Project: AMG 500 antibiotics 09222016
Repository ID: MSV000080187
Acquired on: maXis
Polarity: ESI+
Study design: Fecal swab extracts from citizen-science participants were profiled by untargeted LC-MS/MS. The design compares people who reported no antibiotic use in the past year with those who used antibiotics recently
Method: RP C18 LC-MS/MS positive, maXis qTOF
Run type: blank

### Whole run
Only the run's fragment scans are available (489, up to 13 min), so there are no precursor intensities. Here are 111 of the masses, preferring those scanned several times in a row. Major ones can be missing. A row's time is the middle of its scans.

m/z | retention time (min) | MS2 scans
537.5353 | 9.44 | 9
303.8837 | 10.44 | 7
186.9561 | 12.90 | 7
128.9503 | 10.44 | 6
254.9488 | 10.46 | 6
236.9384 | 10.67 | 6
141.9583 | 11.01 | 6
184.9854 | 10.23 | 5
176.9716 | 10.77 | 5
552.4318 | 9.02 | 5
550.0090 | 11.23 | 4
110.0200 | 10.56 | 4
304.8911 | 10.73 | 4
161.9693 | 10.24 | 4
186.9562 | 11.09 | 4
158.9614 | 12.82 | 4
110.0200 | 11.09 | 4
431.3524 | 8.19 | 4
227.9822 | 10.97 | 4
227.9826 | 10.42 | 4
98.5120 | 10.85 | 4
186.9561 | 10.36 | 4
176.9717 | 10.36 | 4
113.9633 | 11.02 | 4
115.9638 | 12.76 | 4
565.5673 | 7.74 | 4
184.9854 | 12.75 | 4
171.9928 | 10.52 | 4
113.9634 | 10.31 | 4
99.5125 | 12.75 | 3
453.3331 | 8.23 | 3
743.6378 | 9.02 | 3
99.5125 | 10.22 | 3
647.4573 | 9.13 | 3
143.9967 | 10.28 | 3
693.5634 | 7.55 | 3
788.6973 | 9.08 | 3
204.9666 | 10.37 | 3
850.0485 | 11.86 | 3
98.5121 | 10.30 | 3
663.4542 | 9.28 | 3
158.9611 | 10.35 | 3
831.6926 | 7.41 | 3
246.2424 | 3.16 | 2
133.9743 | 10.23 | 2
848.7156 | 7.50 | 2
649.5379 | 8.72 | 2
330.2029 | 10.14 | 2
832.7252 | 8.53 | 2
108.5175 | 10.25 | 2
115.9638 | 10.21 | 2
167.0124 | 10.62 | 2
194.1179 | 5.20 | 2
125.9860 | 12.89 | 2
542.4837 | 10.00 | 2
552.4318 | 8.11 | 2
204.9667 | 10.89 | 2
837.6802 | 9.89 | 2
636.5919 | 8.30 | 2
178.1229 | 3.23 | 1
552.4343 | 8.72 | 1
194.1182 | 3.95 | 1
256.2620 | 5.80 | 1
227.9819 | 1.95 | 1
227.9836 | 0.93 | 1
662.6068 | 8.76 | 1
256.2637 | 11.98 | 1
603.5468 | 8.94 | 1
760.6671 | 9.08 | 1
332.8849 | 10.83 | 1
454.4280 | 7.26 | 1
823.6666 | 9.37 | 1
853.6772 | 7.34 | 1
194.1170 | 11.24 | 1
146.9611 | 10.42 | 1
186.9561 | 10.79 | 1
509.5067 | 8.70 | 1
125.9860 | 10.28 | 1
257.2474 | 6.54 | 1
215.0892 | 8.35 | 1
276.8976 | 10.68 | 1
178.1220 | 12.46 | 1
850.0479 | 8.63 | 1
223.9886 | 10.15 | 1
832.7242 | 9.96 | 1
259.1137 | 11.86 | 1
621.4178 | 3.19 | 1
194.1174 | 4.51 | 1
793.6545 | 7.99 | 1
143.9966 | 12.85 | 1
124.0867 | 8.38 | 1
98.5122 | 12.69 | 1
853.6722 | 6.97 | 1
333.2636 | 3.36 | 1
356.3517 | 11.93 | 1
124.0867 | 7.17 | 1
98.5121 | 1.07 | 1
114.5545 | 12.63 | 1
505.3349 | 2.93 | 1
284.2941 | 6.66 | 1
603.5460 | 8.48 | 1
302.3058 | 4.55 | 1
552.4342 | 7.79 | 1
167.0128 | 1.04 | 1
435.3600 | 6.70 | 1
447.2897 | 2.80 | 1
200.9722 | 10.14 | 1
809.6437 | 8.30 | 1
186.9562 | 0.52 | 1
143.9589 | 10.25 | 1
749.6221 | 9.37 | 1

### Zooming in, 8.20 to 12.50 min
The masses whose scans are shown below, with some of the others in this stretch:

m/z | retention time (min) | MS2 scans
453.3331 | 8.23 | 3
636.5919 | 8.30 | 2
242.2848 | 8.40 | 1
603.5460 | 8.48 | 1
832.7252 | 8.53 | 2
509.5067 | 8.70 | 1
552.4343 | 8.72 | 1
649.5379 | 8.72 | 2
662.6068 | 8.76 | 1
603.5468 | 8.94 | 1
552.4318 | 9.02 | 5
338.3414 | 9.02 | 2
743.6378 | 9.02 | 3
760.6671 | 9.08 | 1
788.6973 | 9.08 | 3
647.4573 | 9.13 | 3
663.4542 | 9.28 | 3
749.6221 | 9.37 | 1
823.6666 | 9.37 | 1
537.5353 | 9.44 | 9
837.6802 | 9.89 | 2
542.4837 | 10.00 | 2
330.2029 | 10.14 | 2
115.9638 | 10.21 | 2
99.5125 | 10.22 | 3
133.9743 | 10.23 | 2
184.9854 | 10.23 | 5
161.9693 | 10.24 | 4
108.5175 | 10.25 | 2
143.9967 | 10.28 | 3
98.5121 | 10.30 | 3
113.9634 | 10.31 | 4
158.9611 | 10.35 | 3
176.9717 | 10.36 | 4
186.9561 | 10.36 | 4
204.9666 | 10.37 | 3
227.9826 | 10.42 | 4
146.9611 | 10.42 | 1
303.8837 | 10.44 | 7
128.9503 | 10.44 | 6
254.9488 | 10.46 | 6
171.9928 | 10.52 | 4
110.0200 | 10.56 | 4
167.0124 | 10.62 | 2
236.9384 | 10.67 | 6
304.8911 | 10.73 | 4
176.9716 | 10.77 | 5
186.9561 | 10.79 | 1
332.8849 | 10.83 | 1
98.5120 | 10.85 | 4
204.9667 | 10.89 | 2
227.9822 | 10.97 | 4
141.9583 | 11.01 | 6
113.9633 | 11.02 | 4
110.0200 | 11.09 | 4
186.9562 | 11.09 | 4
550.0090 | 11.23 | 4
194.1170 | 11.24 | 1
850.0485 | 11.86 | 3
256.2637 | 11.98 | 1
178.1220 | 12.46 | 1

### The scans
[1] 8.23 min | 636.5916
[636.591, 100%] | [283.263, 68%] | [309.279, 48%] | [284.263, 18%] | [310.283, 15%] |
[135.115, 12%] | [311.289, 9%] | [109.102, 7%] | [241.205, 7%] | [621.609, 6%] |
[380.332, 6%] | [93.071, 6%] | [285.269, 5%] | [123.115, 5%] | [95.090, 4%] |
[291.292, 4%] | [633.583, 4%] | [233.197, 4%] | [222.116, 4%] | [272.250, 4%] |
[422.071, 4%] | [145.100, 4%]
Best ion formula, uncertain: C40H78NO4+.
Peaks: 109.102 = C8H13+; 145.100 = C11H13+; 283.263 = C18H35O2+; 309.279 = C20H37O2+; 636.591 = C40H78NO4+ precursor

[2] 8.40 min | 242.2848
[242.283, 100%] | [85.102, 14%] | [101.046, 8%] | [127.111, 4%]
The ion is C16H36N+. Likely class: Organonitrogen compounds.
Peaks: 85.102 = C6H13+ loss of C10H23N; 242.283 = C16H36N+ precursor

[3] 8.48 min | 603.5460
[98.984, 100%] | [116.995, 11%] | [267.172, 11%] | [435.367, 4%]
C36H76O4P+; most likely C36H75O4P as [M+H]+. No structure assigned. Likely class: Organic phosphoric acids and derivatives.
Ranked candidates for C36H75O4P [M+H]+: tridodecyl phosphate, CCCCCCCCCCCCOP(=O)(OCCCCCCCCCCCC)OCCCCCCCCCCCC, p=0.45; tris(2-butyloctyl) phosphate, CCCCCCC(CCCC)COP(=O)(OCC(CCCC)CCCCCC)OCC(CCCC)CCCCCC, p=0.06; tris(10-methylundecyl) phosphate, CC(C)CCCCCCCCCOP(=O)(OCCCCCCCCCC(C)C)OCCCCCCCCCC(C)C, p=0.06; tris(2,6,8-trimethylnonyl) phosphate, CC(C)CC(C)CCCC(C)COP(=O)(OCC(C)CCCC(C)CC(C)C)OCC(C)CCCC(C)CC(C)C, p=0.05; not listed, p=0.38
Peaks: 98.984 = H4O4P+; 267.172 = C12H28O4P+

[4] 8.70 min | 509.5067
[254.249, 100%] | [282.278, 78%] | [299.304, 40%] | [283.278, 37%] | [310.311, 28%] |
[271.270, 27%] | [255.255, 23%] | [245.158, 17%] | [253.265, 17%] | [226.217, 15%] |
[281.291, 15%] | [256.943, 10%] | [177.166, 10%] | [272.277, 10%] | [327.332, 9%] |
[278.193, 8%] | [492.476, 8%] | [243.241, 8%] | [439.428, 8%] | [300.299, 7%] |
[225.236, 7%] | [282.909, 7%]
C32H65N2O2+; most likely C32H64N2O2 as [M+H]+. No structure assigned. Likely class: Fatty Acyls.
Ranked candidates for C32H64N2O2 [M+H]+: N-[2-(tetradecanoylamino)ethyl]hexadecanamide, CCCCCCCCCCCCCCCC(=O)NCCNC(=O)CCCCCCCCCCCCC, p=0.50; not listed, p=0.50
Peaks: 226.217 = C14H28NO+; 253.265 = C16H33N2+; 254.249 = C16H32NO+; 282.278 = C18H36NO+; 299.304 = C18H39N2O+; 310.311 = C20H40NO+ loss of C12H25NO; 439.428 = C27H55N2O2+ loss of C5H10; 492.476 = C32H62NO2+ loss of NH3

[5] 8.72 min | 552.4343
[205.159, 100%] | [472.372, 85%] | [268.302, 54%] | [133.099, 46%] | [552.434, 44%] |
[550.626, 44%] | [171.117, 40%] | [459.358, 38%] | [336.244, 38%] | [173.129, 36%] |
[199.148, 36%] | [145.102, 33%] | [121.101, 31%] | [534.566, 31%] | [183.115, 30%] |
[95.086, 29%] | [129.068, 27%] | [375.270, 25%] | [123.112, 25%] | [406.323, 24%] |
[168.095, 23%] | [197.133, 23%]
No confident match or formula.

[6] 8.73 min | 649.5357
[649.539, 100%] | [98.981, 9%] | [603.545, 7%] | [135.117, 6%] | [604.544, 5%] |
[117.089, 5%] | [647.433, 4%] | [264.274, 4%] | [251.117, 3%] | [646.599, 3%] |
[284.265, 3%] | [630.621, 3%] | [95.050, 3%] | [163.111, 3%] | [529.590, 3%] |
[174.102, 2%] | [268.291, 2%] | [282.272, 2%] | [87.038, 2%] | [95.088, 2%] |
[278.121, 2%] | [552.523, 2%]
Not annotated.

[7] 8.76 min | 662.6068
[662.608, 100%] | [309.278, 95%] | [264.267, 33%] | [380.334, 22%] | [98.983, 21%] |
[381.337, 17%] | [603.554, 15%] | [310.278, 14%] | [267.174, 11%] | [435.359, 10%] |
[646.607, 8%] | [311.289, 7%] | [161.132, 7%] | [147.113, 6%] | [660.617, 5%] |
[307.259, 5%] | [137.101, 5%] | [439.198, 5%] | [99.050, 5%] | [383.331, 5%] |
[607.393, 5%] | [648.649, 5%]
A weak lead: Cer 40:0;O3, C40H81NO4, [M+Na]+. This ion alone may not settle the call.
Peaks: 161.132 = C12H17+; 307.259 = C18H36NaO2+; 309.278 = C20H37O2+; 381.337 = C24H45O3+; 662.608 = C40H81NNaO4+ precursor

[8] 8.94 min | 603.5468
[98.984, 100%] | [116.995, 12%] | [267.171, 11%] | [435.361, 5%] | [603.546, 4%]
C36H76O4P+; most likely C36H75O4P as [M+H]+. No structure assigned. Likely class: Organic phosphoric acids and derivatives.
Ranked candidates for C36H75O4P [M+H]+: tridodecyl phosphate, CCCCCCCCCCCCOP(=O)(OCCCCCCCCCCCC)OCCCCCCCCCCCC, p=0.45; tris(2-butyloctyl) phosphate, CCCCCCC(CCCC)COP(=O)(OCC(CCCC)CCCCCC)OCC(CCCC)CCCCCC, p=0.06; tris(10-methylundecyl) phosphate, CC(C)CCCCCCCCCOP(=O)(OCCCCCCCCCC(C)C)OCCCCCCCCCC(C)C, p=0.06; tris(2,6,8-trimethylnonyl) phosphate, CC(C)CC(C)CCCC(C)COP(=O)(OCC(C)CCCC(C)CC(C)C)OCC(C)CCCC(C)CC(C)C, p=0.05; not listed, p=0.38
Peaks: 98.984 = H4O4P+; 267.171 = C12H28O4P+; 435.361 = C24H52O4P+ loss of C12H24; 603.546 = C36H76O4P+ precursor

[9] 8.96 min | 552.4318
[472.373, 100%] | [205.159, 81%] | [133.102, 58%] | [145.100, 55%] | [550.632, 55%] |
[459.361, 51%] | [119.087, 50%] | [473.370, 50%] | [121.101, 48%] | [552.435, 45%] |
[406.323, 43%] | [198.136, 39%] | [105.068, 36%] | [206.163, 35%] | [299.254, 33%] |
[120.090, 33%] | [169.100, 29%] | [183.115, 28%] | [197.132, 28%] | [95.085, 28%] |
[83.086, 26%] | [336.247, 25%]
Unknown.

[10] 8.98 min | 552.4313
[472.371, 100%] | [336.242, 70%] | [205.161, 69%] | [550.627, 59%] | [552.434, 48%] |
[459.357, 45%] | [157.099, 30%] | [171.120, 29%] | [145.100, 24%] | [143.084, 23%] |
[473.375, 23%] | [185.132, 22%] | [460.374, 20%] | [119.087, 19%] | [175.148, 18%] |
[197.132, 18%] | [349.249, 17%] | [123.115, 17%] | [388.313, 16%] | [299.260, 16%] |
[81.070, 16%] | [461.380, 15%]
No annotation.

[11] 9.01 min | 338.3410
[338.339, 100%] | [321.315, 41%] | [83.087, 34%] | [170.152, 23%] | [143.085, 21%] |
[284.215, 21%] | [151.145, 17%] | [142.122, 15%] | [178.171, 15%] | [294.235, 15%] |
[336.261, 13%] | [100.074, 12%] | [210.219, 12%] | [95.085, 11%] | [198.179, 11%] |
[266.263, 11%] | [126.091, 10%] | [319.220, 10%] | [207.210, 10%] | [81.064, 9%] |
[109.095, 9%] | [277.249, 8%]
C22H44NO+; most likely C22H43NO as [M+H]+. No structure assigned.

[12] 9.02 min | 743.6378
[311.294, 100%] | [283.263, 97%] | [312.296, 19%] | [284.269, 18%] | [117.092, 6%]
Best ion formula, uncertain: C44H87O8+.
Ranked candidates for C44H86O8 [M+H]+: CCCCCCCCCCCCCCCCCC(=O)OCCOCCOCCOCCOCCOC(=O)CCCCCCCCCCCCCCC, p=0.45; not listed, p=0.55
Peaks: 117.092 = C6H13O2+; 283.263 = C18H35O2+; 311.294 = C20H39O2+

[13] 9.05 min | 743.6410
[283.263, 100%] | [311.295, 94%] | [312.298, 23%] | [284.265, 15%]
Best ion formula, uncertain: C44H87O8+.
Ranked candidates for C44H86O8 [M+H]+: CCCCCCCCCCCCCCCCCC(=O)OCCOCCOCCOCCOCCOC(=O)CCCCCCCCCCCCCCC, p=0.45; not listed, p=0.55
Peaks: 283.263 = C18H35O2+; 311.295 = C20H39O2+

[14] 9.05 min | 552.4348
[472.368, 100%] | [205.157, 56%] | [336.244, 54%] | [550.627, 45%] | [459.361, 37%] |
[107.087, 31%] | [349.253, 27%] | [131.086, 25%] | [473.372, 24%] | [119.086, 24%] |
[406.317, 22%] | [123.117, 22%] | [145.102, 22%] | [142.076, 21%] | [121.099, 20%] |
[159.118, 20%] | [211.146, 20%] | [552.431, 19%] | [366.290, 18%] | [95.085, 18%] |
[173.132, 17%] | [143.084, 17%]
Unknown.

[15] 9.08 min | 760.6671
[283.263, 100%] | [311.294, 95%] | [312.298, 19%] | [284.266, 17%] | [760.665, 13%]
Tentatively CCCCCCCCCCCCCCCCCC(=O)OCCOCCOCCOCCOCCOC(=O)CCCCCCCCCCCCCCC or a related isomer (C44H86O8, [M+NH4]+). Likely class: Glycerolipids.
Peaks: 283.263 = C18H35O2+; 311.294 = C20H39O2+; 760.665 = C44H90NO8+ precursor

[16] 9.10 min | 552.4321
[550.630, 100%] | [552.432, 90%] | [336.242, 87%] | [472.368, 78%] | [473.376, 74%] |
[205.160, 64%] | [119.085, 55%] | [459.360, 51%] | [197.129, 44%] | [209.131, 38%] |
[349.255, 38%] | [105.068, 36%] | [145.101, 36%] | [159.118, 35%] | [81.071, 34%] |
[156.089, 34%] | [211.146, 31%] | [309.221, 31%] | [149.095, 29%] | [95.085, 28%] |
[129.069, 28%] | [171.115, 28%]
No confident match or formula.

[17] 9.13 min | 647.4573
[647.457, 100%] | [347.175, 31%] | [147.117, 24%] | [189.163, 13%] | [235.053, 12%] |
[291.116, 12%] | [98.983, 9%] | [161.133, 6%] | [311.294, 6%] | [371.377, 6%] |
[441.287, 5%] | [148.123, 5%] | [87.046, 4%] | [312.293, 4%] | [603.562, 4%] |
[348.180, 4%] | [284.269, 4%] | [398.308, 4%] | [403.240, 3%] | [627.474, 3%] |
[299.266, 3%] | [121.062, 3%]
C42H64O3P+; most likely C42H63O3P as [M+H]+. No structure assigned. Likely class: Benzene and substituted derivatives.
Ranked candidates for C42H63O3P [M+H]+: Irgafos 168, CC(C)(C)c1ccc(OP(Oc2ccc(C(C)(C)C)cc2C(C)(C)C)Oc2ccc(C(C)(C)C)cc2C(C)(C)C)c(C(C)(C)C)c1, p=0.43; not listed, p=0.57
Peaks: 147.117 = C11H15+; 161.133 = C12H17+; 189.163 = C14H21+; 347.175 = C20H28O3P+; 403.240 = C24H36O3P+; 647.457 = C42H64O3P+ precursor

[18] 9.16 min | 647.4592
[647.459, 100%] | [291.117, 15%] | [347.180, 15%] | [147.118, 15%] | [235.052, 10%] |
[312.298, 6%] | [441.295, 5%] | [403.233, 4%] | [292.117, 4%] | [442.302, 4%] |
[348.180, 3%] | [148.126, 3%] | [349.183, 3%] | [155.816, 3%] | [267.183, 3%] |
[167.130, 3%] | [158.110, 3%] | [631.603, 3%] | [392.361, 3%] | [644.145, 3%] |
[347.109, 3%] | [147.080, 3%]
Best ion formula, uncertain: C42H64O3P+. This scan alone may not settle the call.

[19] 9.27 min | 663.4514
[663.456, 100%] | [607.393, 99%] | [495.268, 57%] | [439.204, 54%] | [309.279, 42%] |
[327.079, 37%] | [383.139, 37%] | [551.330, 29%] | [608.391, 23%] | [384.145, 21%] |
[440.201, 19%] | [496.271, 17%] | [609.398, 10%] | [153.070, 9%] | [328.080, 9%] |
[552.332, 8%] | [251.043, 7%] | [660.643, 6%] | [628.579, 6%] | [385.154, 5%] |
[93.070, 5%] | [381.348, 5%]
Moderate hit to Tris(2,4-di-tert-butylphenyl)phosphate, CC(C)(C)c1ccc(OP(=O)(Oc2ccc(C(C)(C)C)cc2C(C)(C)C)Oc2ccc(C(C)(C)C)cc2C(C)(C)C)c(C(C)(C)C)c1; C42H63O4P as [M+H]+. The formula is firmer than the structure. Class: Organic acids and derivatives > Organic phosphoric acids and derivatives.
Peaks: 383.139 = C22H24O4P+; 439.204 = C26H32O4P+; 495.268 = C30H40O4P+ loss of C12H24; 551.330 = C34H48O4P+ loss of C8H16; 607.393 = C38H56O4P+ loss of C4H8; 663.456 = C42H64O4P+ precursor

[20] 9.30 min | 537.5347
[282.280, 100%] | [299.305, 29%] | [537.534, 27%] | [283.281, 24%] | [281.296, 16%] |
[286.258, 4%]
Tentatively N-[2-(hexadecanoylamino)ethyl]hexadecanamide, CCCCCCCCCCCCCCCC(=O)NCCNC(=O)CCCCCCCCCCCCCCC or a related isomer (C34H68N2O2, [M+H]+).
Peaks: 281.296 = C18H37N2+; 282.280 = C18H36NO+; 299.305 = C18H39N2O+; 537.534 = C34H69N2O2+ precursor

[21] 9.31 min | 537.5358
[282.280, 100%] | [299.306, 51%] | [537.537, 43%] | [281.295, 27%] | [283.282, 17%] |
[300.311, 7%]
Tentatively N-[2-(hexadecanoylamino)ethyl]hexadecanamide, CCCCCCCCCCCCCCCC(=O)NCCNC(=O)CCCCCCCCCCCCCCC or a related isomer (C34H68N2O2, [M+H]+). Likely class: Fatty Acyls.
Peaks: 281.295 = C18H37N2+; 282.280 = C18H36NO+; 299.306 = C18H39N2O+; 537.537 = C34H69N2O2+ precursor

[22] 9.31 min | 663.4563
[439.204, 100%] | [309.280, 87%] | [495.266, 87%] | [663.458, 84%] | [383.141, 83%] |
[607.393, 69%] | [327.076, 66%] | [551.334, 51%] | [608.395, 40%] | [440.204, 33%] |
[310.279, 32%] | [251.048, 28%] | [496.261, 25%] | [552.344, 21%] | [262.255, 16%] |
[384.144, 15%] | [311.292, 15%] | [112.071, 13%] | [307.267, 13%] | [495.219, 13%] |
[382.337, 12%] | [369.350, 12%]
C42H64O4P+; most likely C42H63O4P as [M+H]+. No structure assigned. This scan alone may not settle the call.
Ranked candidates for C42H63O4P [M+H]+: Tris(2,4-di-tert-butylphenyl)phosphate, CC(C)(C)c1ccc(OP(=O)(Oc2ccc(C(C)(C)C)cc2C(C)(C)C)Oc2ccc(C(C)(C)C)cc2C(C)(C)C)c(C(C)(C)C)c1, p=0.35; tris(2,5-ditert-butylphenyl) phosphate, CC(C)(C)c1ccc(C(C)(C)C)c(OP(=O)(Oc2cc(C(C)(C)C)ccc2C(C)(C)C)Oc2cc(C(C)(C)C)ccc2C(C)(C)C)c1, p=0.03; tris(2,6-ditert-butylphenyl) phosphate, CC(C)(C)c1cccc(C(C)(C)C)c1OP(=O)(Oc1c(C(C)(C)C)cccc1C(C)(C)C)Oc1c(C(C)(C)C)cccc1C(C)(C)C, p=0.03; not listed, p=0.59
Peaks: 327.076 = C18H16O4P+; 369.350 = C27H45+; 383.141 = C22H24O4P+; 439.204 = C26H32O4P+; 495.266 = C30H40O4P+ loss of C12H24; 607.393 = C38H56O4P+ loss of C4H8; 608.395 = C38H57O4P+•; 663.458 = C42H64O4P+ precursor

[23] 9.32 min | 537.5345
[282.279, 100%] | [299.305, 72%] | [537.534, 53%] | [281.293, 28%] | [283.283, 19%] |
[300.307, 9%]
Tentatively N-[2-(hexadecanoylamino)ethyl]hexadecanamide, CCCCCCCCCCCCCCCC(=O)NCCNC(=O)CCCCCCCCCCCCCCC or a related isomer (C34H68N2O2, [M+H]+). Likely class: Fatty Acyls.
Peaks: 281.293 = C18H37N2+; 282.279 = C18H36NO+; 299.305 = C18H39N2O+; 537.534 = C34H69N2O2+ precursor

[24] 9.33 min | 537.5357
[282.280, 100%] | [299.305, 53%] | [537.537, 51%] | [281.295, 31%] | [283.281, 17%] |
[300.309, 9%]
Tentatively N-[2-(hexadecanoylamino)ethyl]hexadecanamide, CCCCCCCCCCCCCCCC(=O)NCCNC(=O)CCCCCCCCCCCCCCC or a related isomer (C34H68N2O2, [M+H]+). Likely class: Fatty Acyls.
Peaks: 281.295 = C18H37N2+; 282.280 = C18H36NO+; 299.305 = C18H39N2O+; 537.537 = C34H69N2O2+ precursor

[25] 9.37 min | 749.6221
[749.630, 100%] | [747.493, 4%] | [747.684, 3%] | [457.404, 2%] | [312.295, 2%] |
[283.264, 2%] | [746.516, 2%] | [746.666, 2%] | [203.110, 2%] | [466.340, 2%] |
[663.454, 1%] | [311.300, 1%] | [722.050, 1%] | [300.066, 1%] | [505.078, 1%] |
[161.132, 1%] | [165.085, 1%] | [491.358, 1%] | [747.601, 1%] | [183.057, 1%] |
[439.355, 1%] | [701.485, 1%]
No confident match or formula.

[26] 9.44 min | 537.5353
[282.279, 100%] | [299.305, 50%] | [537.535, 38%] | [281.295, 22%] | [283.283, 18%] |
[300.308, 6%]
Tentatively N-[2-(hexadecanoylamino)ethyl]hexadecanamide, CCCCCCCCCCCCCCCC(=O)NCCNC(=O)CCCCCCCCCCCCCCC or a related isomer (C34H68N2O2, [M+H]+). Likely class: Fatty Acyls.
Peaks: 281.295 = C18H37N2+; 282.279 = C18H36NO+; 299.305 = C18H39N2O+; 537.535 = C34H69N2O2+ precursor

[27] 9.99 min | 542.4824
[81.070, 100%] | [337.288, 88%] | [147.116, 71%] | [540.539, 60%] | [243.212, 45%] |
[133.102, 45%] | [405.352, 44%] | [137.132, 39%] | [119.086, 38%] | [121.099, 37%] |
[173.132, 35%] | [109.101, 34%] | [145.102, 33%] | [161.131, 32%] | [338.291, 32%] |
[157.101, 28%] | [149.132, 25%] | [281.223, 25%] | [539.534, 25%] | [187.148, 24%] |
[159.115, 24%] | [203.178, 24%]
No confident match or formula.

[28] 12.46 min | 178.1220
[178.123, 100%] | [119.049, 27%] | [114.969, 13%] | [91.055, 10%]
The ion is C11H16NO+.
Peaks: 91.055 = C7H7+ loss of C4H9NO; 119.049 = C8H7O+ loss of C3H9N; 178.123 = C11H16NO+ precursor

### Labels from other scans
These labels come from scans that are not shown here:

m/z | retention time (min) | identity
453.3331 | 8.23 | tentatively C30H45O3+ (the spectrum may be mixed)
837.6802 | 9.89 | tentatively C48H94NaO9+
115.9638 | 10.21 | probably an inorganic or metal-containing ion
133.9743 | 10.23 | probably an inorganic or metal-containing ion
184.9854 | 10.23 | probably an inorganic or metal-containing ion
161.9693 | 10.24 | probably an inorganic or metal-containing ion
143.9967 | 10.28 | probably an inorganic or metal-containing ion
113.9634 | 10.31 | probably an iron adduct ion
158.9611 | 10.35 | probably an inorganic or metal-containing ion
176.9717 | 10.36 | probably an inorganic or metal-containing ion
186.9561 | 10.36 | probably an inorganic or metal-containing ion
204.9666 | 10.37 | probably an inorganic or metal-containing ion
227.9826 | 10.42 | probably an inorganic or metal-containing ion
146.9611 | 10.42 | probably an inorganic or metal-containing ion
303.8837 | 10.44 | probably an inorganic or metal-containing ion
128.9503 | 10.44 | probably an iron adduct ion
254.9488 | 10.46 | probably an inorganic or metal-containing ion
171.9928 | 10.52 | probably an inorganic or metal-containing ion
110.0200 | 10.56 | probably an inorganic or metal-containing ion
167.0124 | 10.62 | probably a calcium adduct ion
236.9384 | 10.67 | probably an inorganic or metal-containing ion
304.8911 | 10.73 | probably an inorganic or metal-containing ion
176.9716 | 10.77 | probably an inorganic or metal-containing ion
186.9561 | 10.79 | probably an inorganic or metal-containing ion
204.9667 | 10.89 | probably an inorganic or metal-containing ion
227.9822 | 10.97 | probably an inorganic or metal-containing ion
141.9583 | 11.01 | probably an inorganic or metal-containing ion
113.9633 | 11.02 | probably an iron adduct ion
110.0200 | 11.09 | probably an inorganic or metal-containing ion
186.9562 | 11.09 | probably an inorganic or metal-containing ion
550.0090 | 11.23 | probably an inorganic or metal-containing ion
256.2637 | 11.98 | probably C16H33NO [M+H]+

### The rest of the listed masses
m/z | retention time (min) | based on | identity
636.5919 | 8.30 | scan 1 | tentatively C40H78NO4+
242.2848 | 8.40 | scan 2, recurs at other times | C16H36N+ (perhaps background, or a peak's tail)
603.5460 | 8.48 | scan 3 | probably C36H75O4P [M+H]+
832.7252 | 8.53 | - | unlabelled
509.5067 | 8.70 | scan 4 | probably C32H64N2O2 [M+H]+
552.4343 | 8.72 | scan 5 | unlabelled
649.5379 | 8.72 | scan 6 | unlabelled
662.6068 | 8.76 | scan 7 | tentatively Cer 40:0;O3, C40H81NO4 [M+Na]+
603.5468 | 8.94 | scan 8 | probably C36H75O4P [M+H]+
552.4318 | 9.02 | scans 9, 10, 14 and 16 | unlabelled
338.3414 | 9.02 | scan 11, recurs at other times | probably C22H43NO [M+H]+ (perhaps background, or a peak's tail)
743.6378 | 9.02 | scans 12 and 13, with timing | probably [M+H]+ of the molecule that gives 760.6671 (C44H86O8), usually a lab contaminant
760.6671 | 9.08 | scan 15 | tentatively CCCCCCCCCCCCCCCCCC(=O)OCCOCCOCCOCCOCCOC(=O)CCCCCCCCCCCCCCC or an isomer, C44H86O8 [M+NH4]+, usually a lab contaminant
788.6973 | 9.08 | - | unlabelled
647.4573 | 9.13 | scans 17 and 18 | probably C42H63O3P [M+H]+
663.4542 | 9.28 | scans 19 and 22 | tentatively Tris(2,4-di-tert-butylphenyl)phosphate or an isomer, C42H63O4P [M+H]+, usually a lab contaminant
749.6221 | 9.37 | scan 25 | unlabelled
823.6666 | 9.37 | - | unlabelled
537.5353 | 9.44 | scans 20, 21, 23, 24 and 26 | tentatively N-[2-(hexadecanoylamino)ethyl]hexadecanamide or an isomer, C34H68N2O2 [M+H]+, usually a lab contaminant
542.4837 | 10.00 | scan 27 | unlabelled
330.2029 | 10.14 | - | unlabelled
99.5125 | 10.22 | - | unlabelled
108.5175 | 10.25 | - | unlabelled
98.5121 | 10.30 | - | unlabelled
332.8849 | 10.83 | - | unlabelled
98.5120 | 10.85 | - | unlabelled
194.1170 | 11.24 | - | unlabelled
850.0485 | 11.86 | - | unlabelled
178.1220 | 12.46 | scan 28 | C11H16NO+

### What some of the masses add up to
- At 9.08 min, 2 masses probably come from one molecule, tentatively CCCCCCCCCCCCCCCCCC(=O)OCCOCCOCCOCCOCCOC(=O)CCCCCCCCCCCCCCC or an isomer (C44H86O8), usually a lab contaminant: 760.6671 [M+NH4]+ and 743.6378 [M+H]+.